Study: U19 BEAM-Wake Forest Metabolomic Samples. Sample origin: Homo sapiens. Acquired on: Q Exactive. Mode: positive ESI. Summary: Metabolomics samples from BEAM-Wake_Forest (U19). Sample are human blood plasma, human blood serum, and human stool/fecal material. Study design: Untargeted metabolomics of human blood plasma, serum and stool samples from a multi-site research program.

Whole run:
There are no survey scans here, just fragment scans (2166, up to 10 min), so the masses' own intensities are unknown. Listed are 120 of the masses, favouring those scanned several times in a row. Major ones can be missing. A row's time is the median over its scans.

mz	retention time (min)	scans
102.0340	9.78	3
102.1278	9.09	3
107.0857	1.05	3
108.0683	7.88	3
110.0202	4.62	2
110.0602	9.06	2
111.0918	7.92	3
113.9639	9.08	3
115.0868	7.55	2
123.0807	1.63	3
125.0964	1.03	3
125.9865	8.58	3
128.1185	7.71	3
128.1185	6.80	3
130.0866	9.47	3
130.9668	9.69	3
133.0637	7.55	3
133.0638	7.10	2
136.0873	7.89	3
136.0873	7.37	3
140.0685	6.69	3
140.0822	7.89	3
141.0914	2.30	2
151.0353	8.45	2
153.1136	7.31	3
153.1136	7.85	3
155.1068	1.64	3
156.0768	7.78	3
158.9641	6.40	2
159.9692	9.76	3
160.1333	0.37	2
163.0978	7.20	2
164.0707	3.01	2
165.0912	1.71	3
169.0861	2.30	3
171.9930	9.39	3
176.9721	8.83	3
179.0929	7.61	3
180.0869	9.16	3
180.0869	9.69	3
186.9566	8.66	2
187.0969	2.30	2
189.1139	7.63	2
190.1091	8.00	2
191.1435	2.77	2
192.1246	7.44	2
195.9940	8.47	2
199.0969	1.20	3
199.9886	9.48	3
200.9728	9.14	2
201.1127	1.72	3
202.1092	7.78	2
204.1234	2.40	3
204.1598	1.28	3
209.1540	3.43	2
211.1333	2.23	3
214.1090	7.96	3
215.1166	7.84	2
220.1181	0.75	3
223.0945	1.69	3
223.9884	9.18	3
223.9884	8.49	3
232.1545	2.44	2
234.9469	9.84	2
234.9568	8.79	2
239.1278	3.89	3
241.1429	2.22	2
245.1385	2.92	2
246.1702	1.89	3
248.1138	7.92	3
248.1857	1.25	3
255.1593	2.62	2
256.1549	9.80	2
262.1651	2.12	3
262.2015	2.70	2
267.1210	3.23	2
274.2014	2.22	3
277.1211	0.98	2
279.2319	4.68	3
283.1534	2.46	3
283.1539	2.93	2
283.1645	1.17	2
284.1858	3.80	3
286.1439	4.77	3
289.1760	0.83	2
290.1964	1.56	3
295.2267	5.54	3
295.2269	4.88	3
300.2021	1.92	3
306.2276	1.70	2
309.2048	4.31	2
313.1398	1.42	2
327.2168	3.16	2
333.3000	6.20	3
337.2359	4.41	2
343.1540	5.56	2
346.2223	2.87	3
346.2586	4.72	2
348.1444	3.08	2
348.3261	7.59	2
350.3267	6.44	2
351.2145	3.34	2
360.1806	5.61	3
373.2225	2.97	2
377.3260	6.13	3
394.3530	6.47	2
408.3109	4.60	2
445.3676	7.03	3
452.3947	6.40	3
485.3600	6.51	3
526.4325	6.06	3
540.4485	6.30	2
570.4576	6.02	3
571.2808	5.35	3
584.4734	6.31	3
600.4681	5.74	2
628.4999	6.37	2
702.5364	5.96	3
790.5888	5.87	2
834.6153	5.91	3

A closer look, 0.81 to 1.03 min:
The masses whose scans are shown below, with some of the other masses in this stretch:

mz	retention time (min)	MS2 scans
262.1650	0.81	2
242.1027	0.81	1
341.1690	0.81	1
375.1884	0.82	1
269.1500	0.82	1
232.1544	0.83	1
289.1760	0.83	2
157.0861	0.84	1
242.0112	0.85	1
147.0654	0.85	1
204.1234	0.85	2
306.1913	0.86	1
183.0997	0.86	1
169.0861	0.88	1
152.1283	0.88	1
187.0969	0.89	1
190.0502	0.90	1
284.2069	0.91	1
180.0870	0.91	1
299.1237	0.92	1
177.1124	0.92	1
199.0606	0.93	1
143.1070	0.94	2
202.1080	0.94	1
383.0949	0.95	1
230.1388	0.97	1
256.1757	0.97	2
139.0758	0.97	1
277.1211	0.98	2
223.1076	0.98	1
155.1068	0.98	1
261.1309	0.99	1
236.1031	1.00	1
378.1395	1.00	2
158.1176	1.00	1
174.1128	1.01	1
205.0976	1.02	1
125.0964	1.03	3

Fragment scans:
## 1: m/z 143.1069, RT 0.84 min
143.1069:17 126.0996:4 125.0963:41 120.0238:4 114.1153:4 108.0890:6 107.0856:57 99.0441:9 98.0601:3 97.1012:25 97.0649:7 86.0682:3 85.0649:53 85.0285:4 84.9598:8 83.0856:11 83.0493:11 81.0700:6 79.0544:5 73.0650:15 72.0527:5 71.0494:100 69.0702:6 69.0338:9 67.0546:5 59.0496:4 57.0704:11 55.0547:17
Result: The ion is C8H15O2+.
Annotated peaks:
55.0547 = C4H7+ loss of C4H8O2
57.0704 = C4H9+ loss of C4H6O2
67.0546 = C5H7+ loss of C3H8O2
69.0338 = C4H5O+ loss of C4H10O
69.0702 = C5H9+ loss of C3H6O2
71.0494 = C4H7O+ loss of C4H8O
73.0650 = C4H9O+ loss of C4H6O
79.0544 = C6H7+
81.0700 = C6H9+ loss of C2H6O2
83.0493 = C5H7O+ loss of C3H8O
83.0856 = C6H11+ loss of C2H4O2
85.0649 = C5H9O+ loss of C3H6O
97.0649 = C6H9O+ loss of C2H6O
97.1012 = C7H13+ loss of CH2O2
99.0441 = C5H7O2+ loss of C3H8
107.0856 = C8H11+ loss of 2 H2O
125.0963 = C8H13O+ loss of H2O
143.1069 = C8H15O2+ (precursor)

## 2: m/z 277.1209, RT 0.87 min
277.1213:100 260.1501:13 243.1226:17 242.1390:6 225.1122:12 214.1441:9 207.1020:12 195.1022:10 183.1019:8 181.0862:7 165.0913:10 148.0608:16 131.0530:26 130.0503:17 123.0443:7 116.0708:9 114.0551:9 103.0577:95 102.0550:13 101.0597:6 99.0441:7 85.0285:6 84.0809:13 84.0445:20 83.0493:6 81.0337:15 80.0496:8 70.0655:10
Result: Formula candidates: C11H21N2O4S+, score 0.52. The first would be C11H20N2O4S as [M+H]+. Assuming C11H21N2O4S+: assigned product ions: 214.1441 C11H20NO3+, 195.1022 C11H15O3+, 183.1019 C10H15O3+, 181.0862 C10H13O3+, 165.0913 C10H13O2+, 148.0608 C5H10NO4+, 131.0530 C6H11OS+, 130.0503 C5H8NO3+, 123.0443 C7H7O2+, 116.0708 C5H10NO2+, 114.0551 C5H8NO2+, 103.0577 C5H11S+, 102.0550 C4H8NO2+, 101.0597 C5H9O2+, 99.0441 C5H7O2+, 85.0285 C4H5O2+, 84.0809 C5H10N+, 84.0445 C4H6NO+, 83.0493 C5H7O+, 81.0337 C5H5O+, 80.0496 C5H6N+, 70.0655 C4H8N+.

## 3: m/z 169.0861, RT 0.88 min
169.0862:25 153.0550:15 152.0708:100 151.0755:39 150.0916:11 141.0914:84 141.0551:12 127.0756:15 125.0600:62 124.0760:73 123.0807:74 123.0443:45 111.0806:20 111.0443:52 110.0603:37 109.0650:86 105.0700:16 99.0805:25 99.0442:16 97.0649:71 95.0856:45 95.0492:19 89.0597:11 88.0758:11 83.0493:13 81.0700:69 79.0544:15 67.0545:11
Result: C9H13O3+; most likely C9H12O3 as [M+H]+. No structure assigned.
Annotated peaks:
67.0545 = C5H7+ loss of C4H6O3
79.0544 = C6H7+ loss of C3H6O3
81.0700 = C6H9+ loss of C3H4O3
83.0493 = C5H7O+ loss of C4H6O2
89.0597 = C4H9O2+ loss of C5H4O
95.0492 = C6H7O+ loss of C3H6O2
95.0856 = C7H11+ loss of C2H2O3
97.0649 = C6H9O+ loss of C3H4O2
99.0442 = C5H7O2+ loss of C4H6O
99.0805 = C6H11O+ loss of C3H2O2
105.0700 = C8H9+ loss of CH2O2 + H2O
109.0650 = C7H9O+ loss of C2H4O2
111.0443 = C6H7O2+ loss of C3H6O
111.0806 = C7H11O+ loss of C2H2O2
123.0443 = C7H7O2+ loss of C2H6O
123.0807 = C8H11O+ loss of CH2O2
125.0600 = C7H9O2+ loss of C2H4O
127.0756 = C7H11O2+ loss of C2H2O
141.0551 = C7H9O3+ loss of C2H4
141.0914 = C8H13O2+ loss of CO
151.0755 = C9H11O2+ loss of H2O
153.0550 = C8H9O3+ loss of CH4
169.0862 = C9H13O3+ (precursor)

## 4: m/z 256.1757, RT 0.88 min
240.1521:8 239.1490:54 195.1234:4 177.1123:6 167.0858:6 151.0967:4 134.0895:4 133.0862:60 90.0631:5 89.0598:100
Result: Best structure, with high confidence: pentaethylene glycol, OCCOCCOCCOCCOCCO (C10H22O6, [M+NH4]+). Likely class: Organooxygen compounds.
Annotated peaks:
89.0598 = C4H9O2+ from *CCOCCO
133.0862 = C6H13O3+ from *CCOCCOCCO
151.0967 = C6H15O4+ from *OCCOCCOCCO
177.1123 = C8H17O4+ from *CCOCCOCCOCCO
239.1490 = C10H23O6+ loss of NH3
Candidates for C10H22O6 [M+NH4]+, with the chance of each:
0.91 pentaethylene glycol, OCCOCCOCCOCCOCCO
0.09 other

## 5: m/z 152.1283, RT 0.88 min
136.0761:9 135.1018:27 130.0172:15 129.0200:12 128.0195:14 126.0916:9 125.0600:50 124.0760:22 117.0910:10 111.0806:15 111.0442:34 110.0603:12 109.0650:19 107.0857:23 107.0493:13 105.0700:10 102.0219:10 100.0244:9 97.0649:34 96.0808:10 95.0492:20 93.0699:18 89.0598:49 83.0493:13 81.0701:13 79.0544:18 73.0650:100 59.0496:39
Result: Tentatively 2-(2-Ethoxyethoxy)ethanol, CCOCCOCCO (C6H14O3, [M+NH4]+).

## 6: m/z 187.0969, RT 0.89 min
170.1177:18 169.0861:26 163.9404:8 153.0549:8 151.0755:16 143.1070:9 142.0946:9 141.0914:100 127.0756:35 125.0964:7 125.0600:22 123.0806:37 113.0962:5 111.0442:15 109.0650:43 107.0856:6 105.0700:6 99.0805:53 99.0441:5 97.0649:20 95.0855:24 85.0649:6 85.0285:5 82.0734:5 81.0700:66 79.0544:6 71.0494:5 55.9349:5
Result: The ion is C9H15O4+.
Annotated peaks:
71.0494 = C4H7O+ loss of C5H8O3
79.0544 = C6H7+ loss of C3H8O4
81.0700 = C6H9+ loss of C3H6O4
85.0285 = C4H5O2+ loss of C5H10O2
85.0649 = C5H9O+ loss of C4H6O3
95.0855 = C7H11+ loss of C2H4O4
97.0649 = C6H9O+ loss of C3H6O3
99.0441 = C5H7O2+ loss of C4H8O2
99.0805 = C6H11O+ loss of C3H4O3
105.0700 = C8H9+
107.0856 = C8H11+ loss of CH4O4
109.0650 = C7H9O+ loss of C2H6O3
111.0442 = C6H7O2+ loss of C3H8O2
113.0962 = C7H13O+ loss of C2H2O3
123.0806 = C8H11O+ loss of CH2O2 + H2O
125.0600 = C7H9O2+ loss of C2H6O2
125.0964 = C8H13O+ loss of CH2O3
127.0756 = C7H11O2+ loss of C2H4O2
141.0914 = C8H13O2+ loss of CH2O2
143.1070 = C8H15O2+ loss of CO2
151.0755 = C9H11O2+ loss of 2 H2O
153.0549 = C8H9O3+
169.0861 = C9H13O3+ loss of H2O

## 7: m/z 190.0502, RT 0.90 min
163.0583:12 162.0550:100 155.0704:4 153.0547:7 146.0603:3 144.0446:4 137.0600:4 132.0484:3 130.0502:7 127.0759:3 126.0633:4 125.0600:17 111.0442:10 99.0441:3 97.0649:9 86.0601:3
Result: C10H8NO3+; most likely C10H7NO3 as [M+H]+. No structure assigned.
Annotated peaks:
144.0446 = C9H6NO+ loss of CH2O2
162.0550 = C9H8NO2+ loss of CO
Candidates for C10H7NO3 [M+H]+, with the chance of each:
0.07 Kynurenic acid, O=C(O)c1cc(=O)c2ccccc2[nH]1
0.04 8-hydroxy-2-quinolinecarboxylic acid, O=C(O)c1ccc2cccc(O)c2n1
0.03 (8-hydroxyquinolin-2-yl) formate, O=COc1ccc2cccc(O)c2n1
0.86 other

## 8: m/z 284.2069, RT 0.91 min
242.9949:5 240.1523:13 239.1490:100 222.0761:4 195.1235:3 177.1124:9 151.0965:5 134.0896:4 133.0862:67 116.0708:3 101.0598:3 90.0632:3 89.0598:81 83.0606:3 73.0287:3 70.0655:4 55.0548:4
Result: Tentatively 3,6,9,12,15-Pentaoxaheptadecan-1-ol, CCOCCOCCOCCOCCOCCO (C12H26O6, [M+NH4]+). Likely class: Organooxygen compounds.
Annotated peaks:
89.0598 = C4H9O2+
133.0862 = C6H13O3+
151.0965 = C6H15O4+ loss of C6H15NO2
239.1490 = C10H23O6+ loss of C2H7N
Candidates for C12H26O6 [M+NH4]+, with the chance of each:
0.54 3,6,9,12,15-Pentaoxaheptadecan-1-ol, CCOCCOCCOCCOCCOCCO
0.46 other

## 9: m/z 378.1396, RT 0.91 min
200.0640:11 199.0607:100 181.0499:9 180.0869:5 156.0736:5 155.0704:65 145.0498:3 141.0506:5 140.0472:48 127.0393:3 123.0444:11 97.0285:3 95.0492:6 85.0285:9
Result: [M+NH4]+ of C15H20O10: Glucosyringic acid, COc1cc(C(=O)O)cc(OC)c1OC1OC(CO)C(O)C(O)C1O, or an isomer much like it. Likely class: Tannins.
Annotated peaks:
85.0285 = C4H5O2+
95.0492 = C6H7O+
123.0444 = C7H7O2+
140.0472 = C7H8O3+•
155.0704 = C8H11O3+
180.0869 = C6H14NO5+ loss of C9H10O5
181.0499 = C9H9O4+ loss of C6H15NO6
199.0607 = C9H11O5+ loss of C6H13NO5
Candidates for C15H20O10 [M+NH4]+, with the chance of each:
0.40 Glucosyringic acid, COc1cc(C(=O)O)cc(OC)c1OC1OC(CO)C(O)C(O)C1O
0.12 Benzoic acid + 1O, 2MeO, O-Hex, COc1cc(C(=O)OC2OC(CO)C(O)C(O)C2O)cc(OC)c1O
0.48 other

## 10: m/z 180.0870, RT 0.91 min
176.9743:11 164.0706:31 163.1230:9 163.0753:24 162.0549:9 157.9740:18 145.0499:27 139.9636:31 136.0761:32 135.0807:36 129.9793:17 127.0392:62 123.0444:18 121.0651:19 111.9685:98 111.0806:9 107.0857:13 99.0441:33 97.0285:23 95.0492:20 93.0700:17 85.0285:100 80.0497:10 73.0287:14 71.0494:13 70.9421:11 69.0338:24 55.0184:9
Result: C6H14NO5+; most likely C6H10O5 as [M+NH4]+. No structure assigned.

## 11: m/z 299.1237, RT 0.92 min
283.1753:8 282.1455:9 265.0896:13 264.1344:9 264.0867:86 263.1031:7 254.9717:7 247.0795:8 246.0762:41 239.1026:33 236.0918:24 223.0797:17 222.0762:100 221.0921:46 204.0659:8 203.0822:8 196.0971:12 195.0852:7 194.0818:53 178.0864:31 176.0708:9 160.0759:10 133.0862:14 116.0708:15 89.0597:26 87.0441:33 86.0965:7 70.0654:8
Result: Best ion formula, uncertain: C13H19N2O6+.
Annotated peaks:
70.0654 = C4H8N+
86.0965 = C5H12N+
87.0441 = C4H7O2+
89.0597 = C4H9O2+
116.0708 = C5H10NO2+ loss of C8H9NO4
133.0862 = C6H13O3+ loss of C7H6N2O3
160.0759 = C10H10NO+ loss of C3H9NO5
176.0708 = C10H10NO2+ loss of C3H9NO4
178.0864 = C10H12NO2+ loss of C3H7NO4
194.0818 = C10H12NO3+ loss of C3H7NO3
196.0971 = C10H14NO3+ loss of C3H5NO3
203.0822 = C11H11N2O2+
204.0659 = C11H10NO3+
221.0921 = C11H13N2O3+ loss of C2H6O3
222.0762 = C11H12NO4+ loss of C2H7NO2
236.0918 = C12H14NO4+ loss of CH5NO2
239.1026 = C11H15N2O4+ loss of C2H4O2
246.0762 = C13H12NO4+ loss of 2 H2O + NH3
263.1031 = C13H15N2O4+ loss of 2 H2O
264.0867 = C13H14NO5+ loss of H2O + NH3
Candidates for C13H15NO6 [M+NH4]+, with the chance of each:
0.16 O=C(O)CCc1cc(O)c2n(c1=O)C(C(=O)O)CCC2
0.84 other

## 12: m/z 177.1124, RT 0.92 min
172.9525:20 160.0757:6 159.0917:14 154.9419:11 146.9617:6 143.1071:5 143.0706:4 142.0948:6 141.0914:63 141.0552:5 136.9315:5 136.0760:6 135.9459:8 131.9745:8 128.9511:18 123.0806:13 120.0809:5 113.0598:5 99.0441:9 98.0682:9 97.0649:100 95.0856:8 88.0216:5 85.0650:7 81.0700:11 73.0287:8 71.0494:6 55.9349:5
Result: C8H17O4+; most likely C8H16O4 as [M+H]+. No structure assigned.
Annotated peaks:
71.0494 = C4H7O+ loss of C4H10O3
73.0287 = C3H5O2+ loss of C5H12O2
81.0700 = C6H9+
85.0650 = C5H9O+ loss of C3H8O3
95.0856 = C7H11+
97.0649 = C6H9O+
99.0441 = C5H7O2+
113.0598 = C6H9O2+
123.0806 = C8H11O+ loss of 3 H2O
141.0914 = C8H13O2+ loss of 2 H2O
143.0706 = C7H11O3+
Candidates for C8H16O4 [M+H]+, with the chance of each:
0.18 CC(O)C1(O)CCC(O)OC1C (in silico)
0.04 2,3-Dihydropyrenophorolic acid, CC(O)CCC(O)CCC(=O)O
0.78 other

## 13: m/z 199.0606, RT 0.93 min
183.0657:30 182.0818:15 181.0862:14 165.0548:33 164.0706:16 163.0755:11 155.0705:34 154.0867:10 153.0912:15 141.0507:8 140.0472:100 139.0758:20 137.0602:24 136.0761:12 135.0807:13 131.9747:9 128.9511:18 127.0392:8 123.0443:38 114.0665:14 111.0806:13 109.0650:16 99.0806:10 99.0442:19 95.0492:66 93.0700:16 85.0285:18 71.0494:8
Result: The ion is C9H11O5+. Likely class: Benzene and substituted derivatives.
Annotated peaks:
71.0494 = C4H7O+ loss of C5H4O4
85.0285 = C4H5O2+ loss of C5H6O3
93.0700 = C7H9+ loss of C2H2O5
95.0492 = C6H7O+ loss of C3H4O4
99.0442 = C5H7O2+ loss of C4H4O3
99.0806 = C6H11O+ loss of C3O4
109.0650 = C7H9O+ loss of C2H2O4
111.0806 = C7H11O+ loss of C2O4
123.0443 = C7H7O2+ loss of C2H4O3
127.0392 = C6H7O3+ loss of C3H4O2
137.0602 = C8H9O2+ loss of CH2O3
140.0472 = C7H8O3+•
155.0705 = C8H11O3+ loss of CO2

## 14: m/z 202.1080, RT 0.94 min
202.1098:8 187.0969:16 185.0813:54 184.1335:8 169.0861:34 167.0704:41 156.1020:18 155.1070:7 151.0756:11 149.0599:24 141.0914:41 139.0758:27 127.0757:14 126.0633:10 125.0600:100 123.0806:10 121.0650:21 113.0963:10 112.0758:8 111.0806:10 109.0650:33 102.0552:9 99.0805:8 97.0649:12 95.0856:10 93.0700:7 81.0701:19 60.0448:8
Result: The ion is C9H16NO4+.
Annotated peaks:
81.0701 = C6H9+ loss of C3H7NO4
93.0700 = C7H9+ loss of C2H7NO4
95.0856 = C7H11+ loss of C2H5NO4
97.0649 = C6H9O+ loss of C3H7NO3
99.0805 = C6H11O+ loss of C3H5NO3
109.0650 = C7H9O+ loss of C2H7NO3
111.0806 = C7H11O+ loss of C2H5NO3
113.0963 = C7H13O+ loss of C2H3NO3
121.0650 = C8H9O+
123.0806 = C8H11O+ loss of CH5NO3
125.0600 = C7H9O2+ loss of C2H7NO2
127.0757 = C7H11O2+ loss of C2H5NO2
139.0758 = C8H11O2+ loss of CH5NO2
141.0914 = C8H13O2+ loss of CH3NO2
149.0599 = C9H9O2+ loss of 2 H2O + NH3
156.1020 = C8H14NO2+ loss of CH2O2
167.0704 = C9H11O3+ loss of H2O + NH3
185.0813 = C9H13O4+ loss of NH3
202.1098 = C9H16NO4+ (precursor)

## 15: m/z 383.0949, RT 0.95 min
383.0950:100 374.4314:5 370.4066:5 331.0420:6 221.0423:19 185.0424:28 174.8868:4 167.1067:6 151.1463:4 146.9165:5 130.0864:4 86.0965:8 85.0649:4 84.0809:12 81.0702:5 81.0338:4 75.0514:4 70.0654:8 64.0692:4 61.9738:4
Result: Elutes with scan 9, and together they fit one molecule, C15H20O10, as [M+NH4]+ there and [M+Na]+ here. Without that clue: Mass differences fit C6H10O5 to 221.0423. Low-mass fragments fit 130.0864 C6H12NO2+, 86.0965 C5H12N+, 85.0649 C5H9O+, 84.0809 C5H10N+, 81.0702 C6H9+, 81.0338 C5H5O+, 70.0654 C4H8N+. Possible markers: 86.0965 (leucine or isoleucine immonium), 84.0809 (lysine or pipecolate immonium), 70.0654 (proline immonium).

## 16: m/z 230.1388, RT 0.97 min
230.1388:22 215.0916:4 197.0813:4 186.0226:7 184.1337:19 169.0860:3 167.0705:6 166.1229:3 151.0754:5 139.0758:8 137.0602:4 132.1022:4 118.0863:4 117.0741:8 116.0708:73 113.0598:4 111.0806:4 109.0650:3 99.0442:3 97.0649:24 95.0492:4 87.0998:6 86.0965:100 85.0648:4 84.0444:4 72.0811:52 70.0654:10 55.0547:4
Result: The ion is C11H20NO4+. Likely class: Carboxylic acids and derivatives.
Annotated peaks:
55.0547 = C4H7+ loss of C7H13NO4
70.0654 = C4H8N+ loss of C7H12O4
72.0811 = C4H10N+ loss of C7H10O4
85.0648 = C5H9O+ loss of C6H11NO3
86.0965 = C5H12N+ loss of C6H8O4
95.0492 = C6H7O+ loss of C5H13NO3
97.0649 = C6H9O+ loss of C5H11NO3
111.0806 = C7H11O+ loss of C4H9NO3
113.0598 = C6H9O2+ loss of C5H11NO2
116.0708 = C5H10NO2+ loss of C6H10O2
132.1022 = C6H14NO2+ loss of C5H6O2
139.0758 = C8H11O2+ loss of C3H9NO2
151.0754 = C9H11O2+
167.0705 = C9H11O3+
184.1337 = C10H18NO2+ loss of CH2O2
230.1388 = C11H20NO4+ (precursor)

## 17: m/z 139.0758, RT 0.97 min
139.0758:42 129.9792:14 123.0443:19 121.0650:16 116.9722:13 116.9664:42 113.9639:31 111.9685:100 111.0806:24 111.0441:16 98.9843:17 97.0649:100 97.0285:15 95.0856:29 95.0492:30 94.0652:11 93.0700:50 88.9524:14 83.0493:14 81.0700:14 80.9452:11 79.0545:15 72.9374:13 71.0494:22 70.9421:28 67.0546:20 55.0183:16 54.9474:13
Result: Best ion formula, uncertain: C8H11O2+. This scan alone may not settle the call.
Annotated peaks:
55.0183 = C3H3O+ loss of C5H8O
67.0546 = C5H7+ loss of C3H4O2
71.0494 = C4H7O+ loss of C4H4O
79.0545 = C6H7+ loss of C2H4O2
81.0700 = C6H9+ loss of C2H2O2
83.0493 = C5H7O+ loss of C3H4O
93.0700 = C7H9+ loss of CH2O2
95.0492 = C6H7O+ loss of C2H4O
95.0856 = C7H11+ loss of CO2
97.0285 = C5H5O2+ loss of C3H6
97.0649 = C6H9O+ loss of C2H2O
111.0441 = C6H7O2+ loss of C2H4
111.0806 = C7H11O+ loss of CO
121.0650 = C8H9O+ loss of H2O
123.0443 = C7H7O2+ loss of CH4
139.0758 = C8H11O2+ (precursor)

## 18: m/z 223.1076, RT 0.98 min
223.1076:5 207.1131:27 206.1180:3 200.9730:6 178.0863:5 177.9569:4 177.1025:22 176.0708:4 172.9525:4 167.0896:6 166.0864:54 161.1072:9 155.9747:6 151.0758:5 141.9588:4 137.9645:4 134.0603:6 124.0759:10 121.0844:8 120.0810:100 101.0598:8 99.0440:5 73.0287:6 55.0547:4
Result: Tentative: Glycyl-L-phenylalanine (C11H14N2O3, [M+H]+), c1cccc(CC(NC(=O)CN)C(=O)O)c1, or a close isomer.
Annotated peaks:
55.0547 = C4H7+ loss of C7H8N2O3
101.0598 = C5H9O2+ loss of C6H6N2O
120.0810 = C8H10N+ loss of C3H5NO3
134.0603 = C8H8NO+ loss of C3H7NO2
166.0864 = C9H12NO2+ loss of C2H3NO
176.0708 = C10H10NO2+ loss of CH5NO
177.1025 = C10H13N2O+ loss of CH2O2
178.0863 = C10H12NO2+ loss of CH3NO
223.1076 = C11H15N2O3+ (precursor)

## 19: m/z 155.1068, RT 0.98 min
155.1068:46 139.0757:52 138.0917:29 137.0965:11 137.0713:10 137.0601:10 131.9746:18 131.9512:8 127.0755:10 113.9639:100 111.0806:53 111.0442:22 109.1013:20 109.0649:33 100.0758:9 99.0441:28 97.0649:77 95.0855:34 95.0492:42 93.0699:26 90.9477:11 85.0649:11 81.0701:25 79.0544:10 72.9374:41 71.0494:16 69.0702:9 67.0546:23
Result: C9H15O2+; most likely C9H14O2 as [M+H]+. No structure assigned.
Annotated peaks:
67.0546 = C5H7+ loss of C4H8O2
69.0702 = C5H9+ loss of C4H6O2
71.0494 = C4H7O+ loss of C5H8O
79.0544 = C6H7+ loss of C3H8O2
81.0701 = C6H9+ loss of C3H6O2
85.0649 = C5H9O+ loss of C4H6O
93.0699 = C7H9+ loss of C2H6O2
95.0492 = C6H7O+ loss of C3H8O
95.0855 = C7H11+ loss of C2H4O2
97.0649 = C6H9O+ loss of C3H6O
99.0441 = C5H7O2+ loss of C4H8
109.0649 = C7H9O+ loss of C2H6O
109.1013 = C8H13+ loss of CH2O2
111.0442 = C6H7O2+ loss of C3H8
111.0806 = C7H11O+ loss of C2H4O
127.0755 = C7H11O2+ loss of C2H4
137.0965 = C9H13O+ loss of H2O
139.0757 = C8H11O2+ loss of CH4
155.1068 = C9H15O2+ (precursor)
Candidates for C9H14O2 [M+H]+, with the chance of each:
0.06 4-methyloct-3-ene-2,7-dione, CC(=O)C=C(C)CCC(C)=O
0.06 3-methyloct-3-ene-2,7-dione, CC(=O)CCC=C(C)C(C)=O
0.88 other

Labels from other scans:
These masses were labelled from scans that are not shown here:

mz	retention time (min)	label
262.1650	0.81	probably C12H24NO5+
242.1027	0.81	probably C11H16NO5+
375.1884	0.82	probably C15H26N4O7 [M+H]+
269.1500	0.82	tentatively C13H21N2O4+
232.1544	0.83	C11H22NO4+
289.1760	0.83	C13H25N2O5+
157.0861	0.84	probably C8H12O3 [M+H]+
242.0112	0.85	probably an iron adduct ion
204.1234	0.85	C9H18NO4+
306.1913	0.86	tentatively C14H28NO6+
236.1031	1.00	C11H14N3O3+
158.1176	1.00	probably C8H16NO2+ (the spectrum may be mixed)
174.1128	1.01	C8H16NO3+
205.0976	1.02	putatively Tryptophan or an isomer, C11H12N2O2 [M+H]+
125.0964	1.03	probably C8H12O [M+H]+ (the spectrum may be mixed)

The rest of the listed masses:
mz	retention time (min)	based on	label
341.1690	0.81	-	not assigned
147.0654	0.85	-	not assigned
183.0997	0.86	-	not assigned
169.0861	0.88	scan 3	probably C9H12O3 [M+H]+
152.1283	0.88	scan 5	tentatively 2-(2-Ethoxyethoxy)ethanol, C6H14O3 [M+NH4]+, usually a lab contaminant
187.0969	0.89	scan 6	C9H15O4+
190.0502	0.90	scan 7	probably C10H7NO3 [M+H]+
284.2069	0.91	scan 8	tentatively 3,6,9,12,15-Pentaoxaheptadecan-1-ol, C12H26O6 [M+NH4]+, usually a lab contaminant
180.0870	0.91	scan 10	probably C6H10O5 [M+NH4]+
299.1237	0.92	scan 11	tentatively C13H19N2O6+
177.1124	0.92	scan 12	probably C8H16O4 [M+H]+
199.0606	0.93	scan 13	C9H11O5+
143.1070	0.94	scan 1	C8H15O2+
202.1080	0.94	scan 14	C9H16NO4+
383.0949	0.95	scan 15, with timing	probably [M+Na]+ of the molecule that gives 378.1395 (Glucosyringic acid or an isomer)
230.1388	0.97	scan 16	C11H20NO4+
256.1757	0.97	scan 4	pentaethylene glycol, C10H22O6 [M+NH4]+, usually a lab contaminant
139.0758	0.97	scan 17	tentatively C8H11O2+
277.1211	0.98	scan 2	not assigned
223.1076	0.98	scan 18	tentatively Glycyl-L-phenylalanine or an isomer, C11H14N2O3 [M+H]+
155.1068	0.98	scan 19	probably C9H14O2 [M+H]+
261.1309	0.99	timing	probably [M+Na]+ of the molecule that gives 256.1757 (pentaethylene glycol), usually a lab contaminant
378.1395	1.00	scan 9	Glucosyringic acid or an isomer, C15H20O10 [M+NH4]+

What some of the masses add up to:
- At 0.97 min, 2 masses probably come from one molecule, pentaethylene glycol (C10H22O6), usually a lab contaminant: 256.1757 [M+NH4]+ and 261.1309 [M+Na]+.
- At 1.00 min, 2 masses probably come from one molecule, Glucosyringic acid or an isomer (C15H20O10): 378.1395 [M+NH4]+ and 383.0949 [M+Na]+.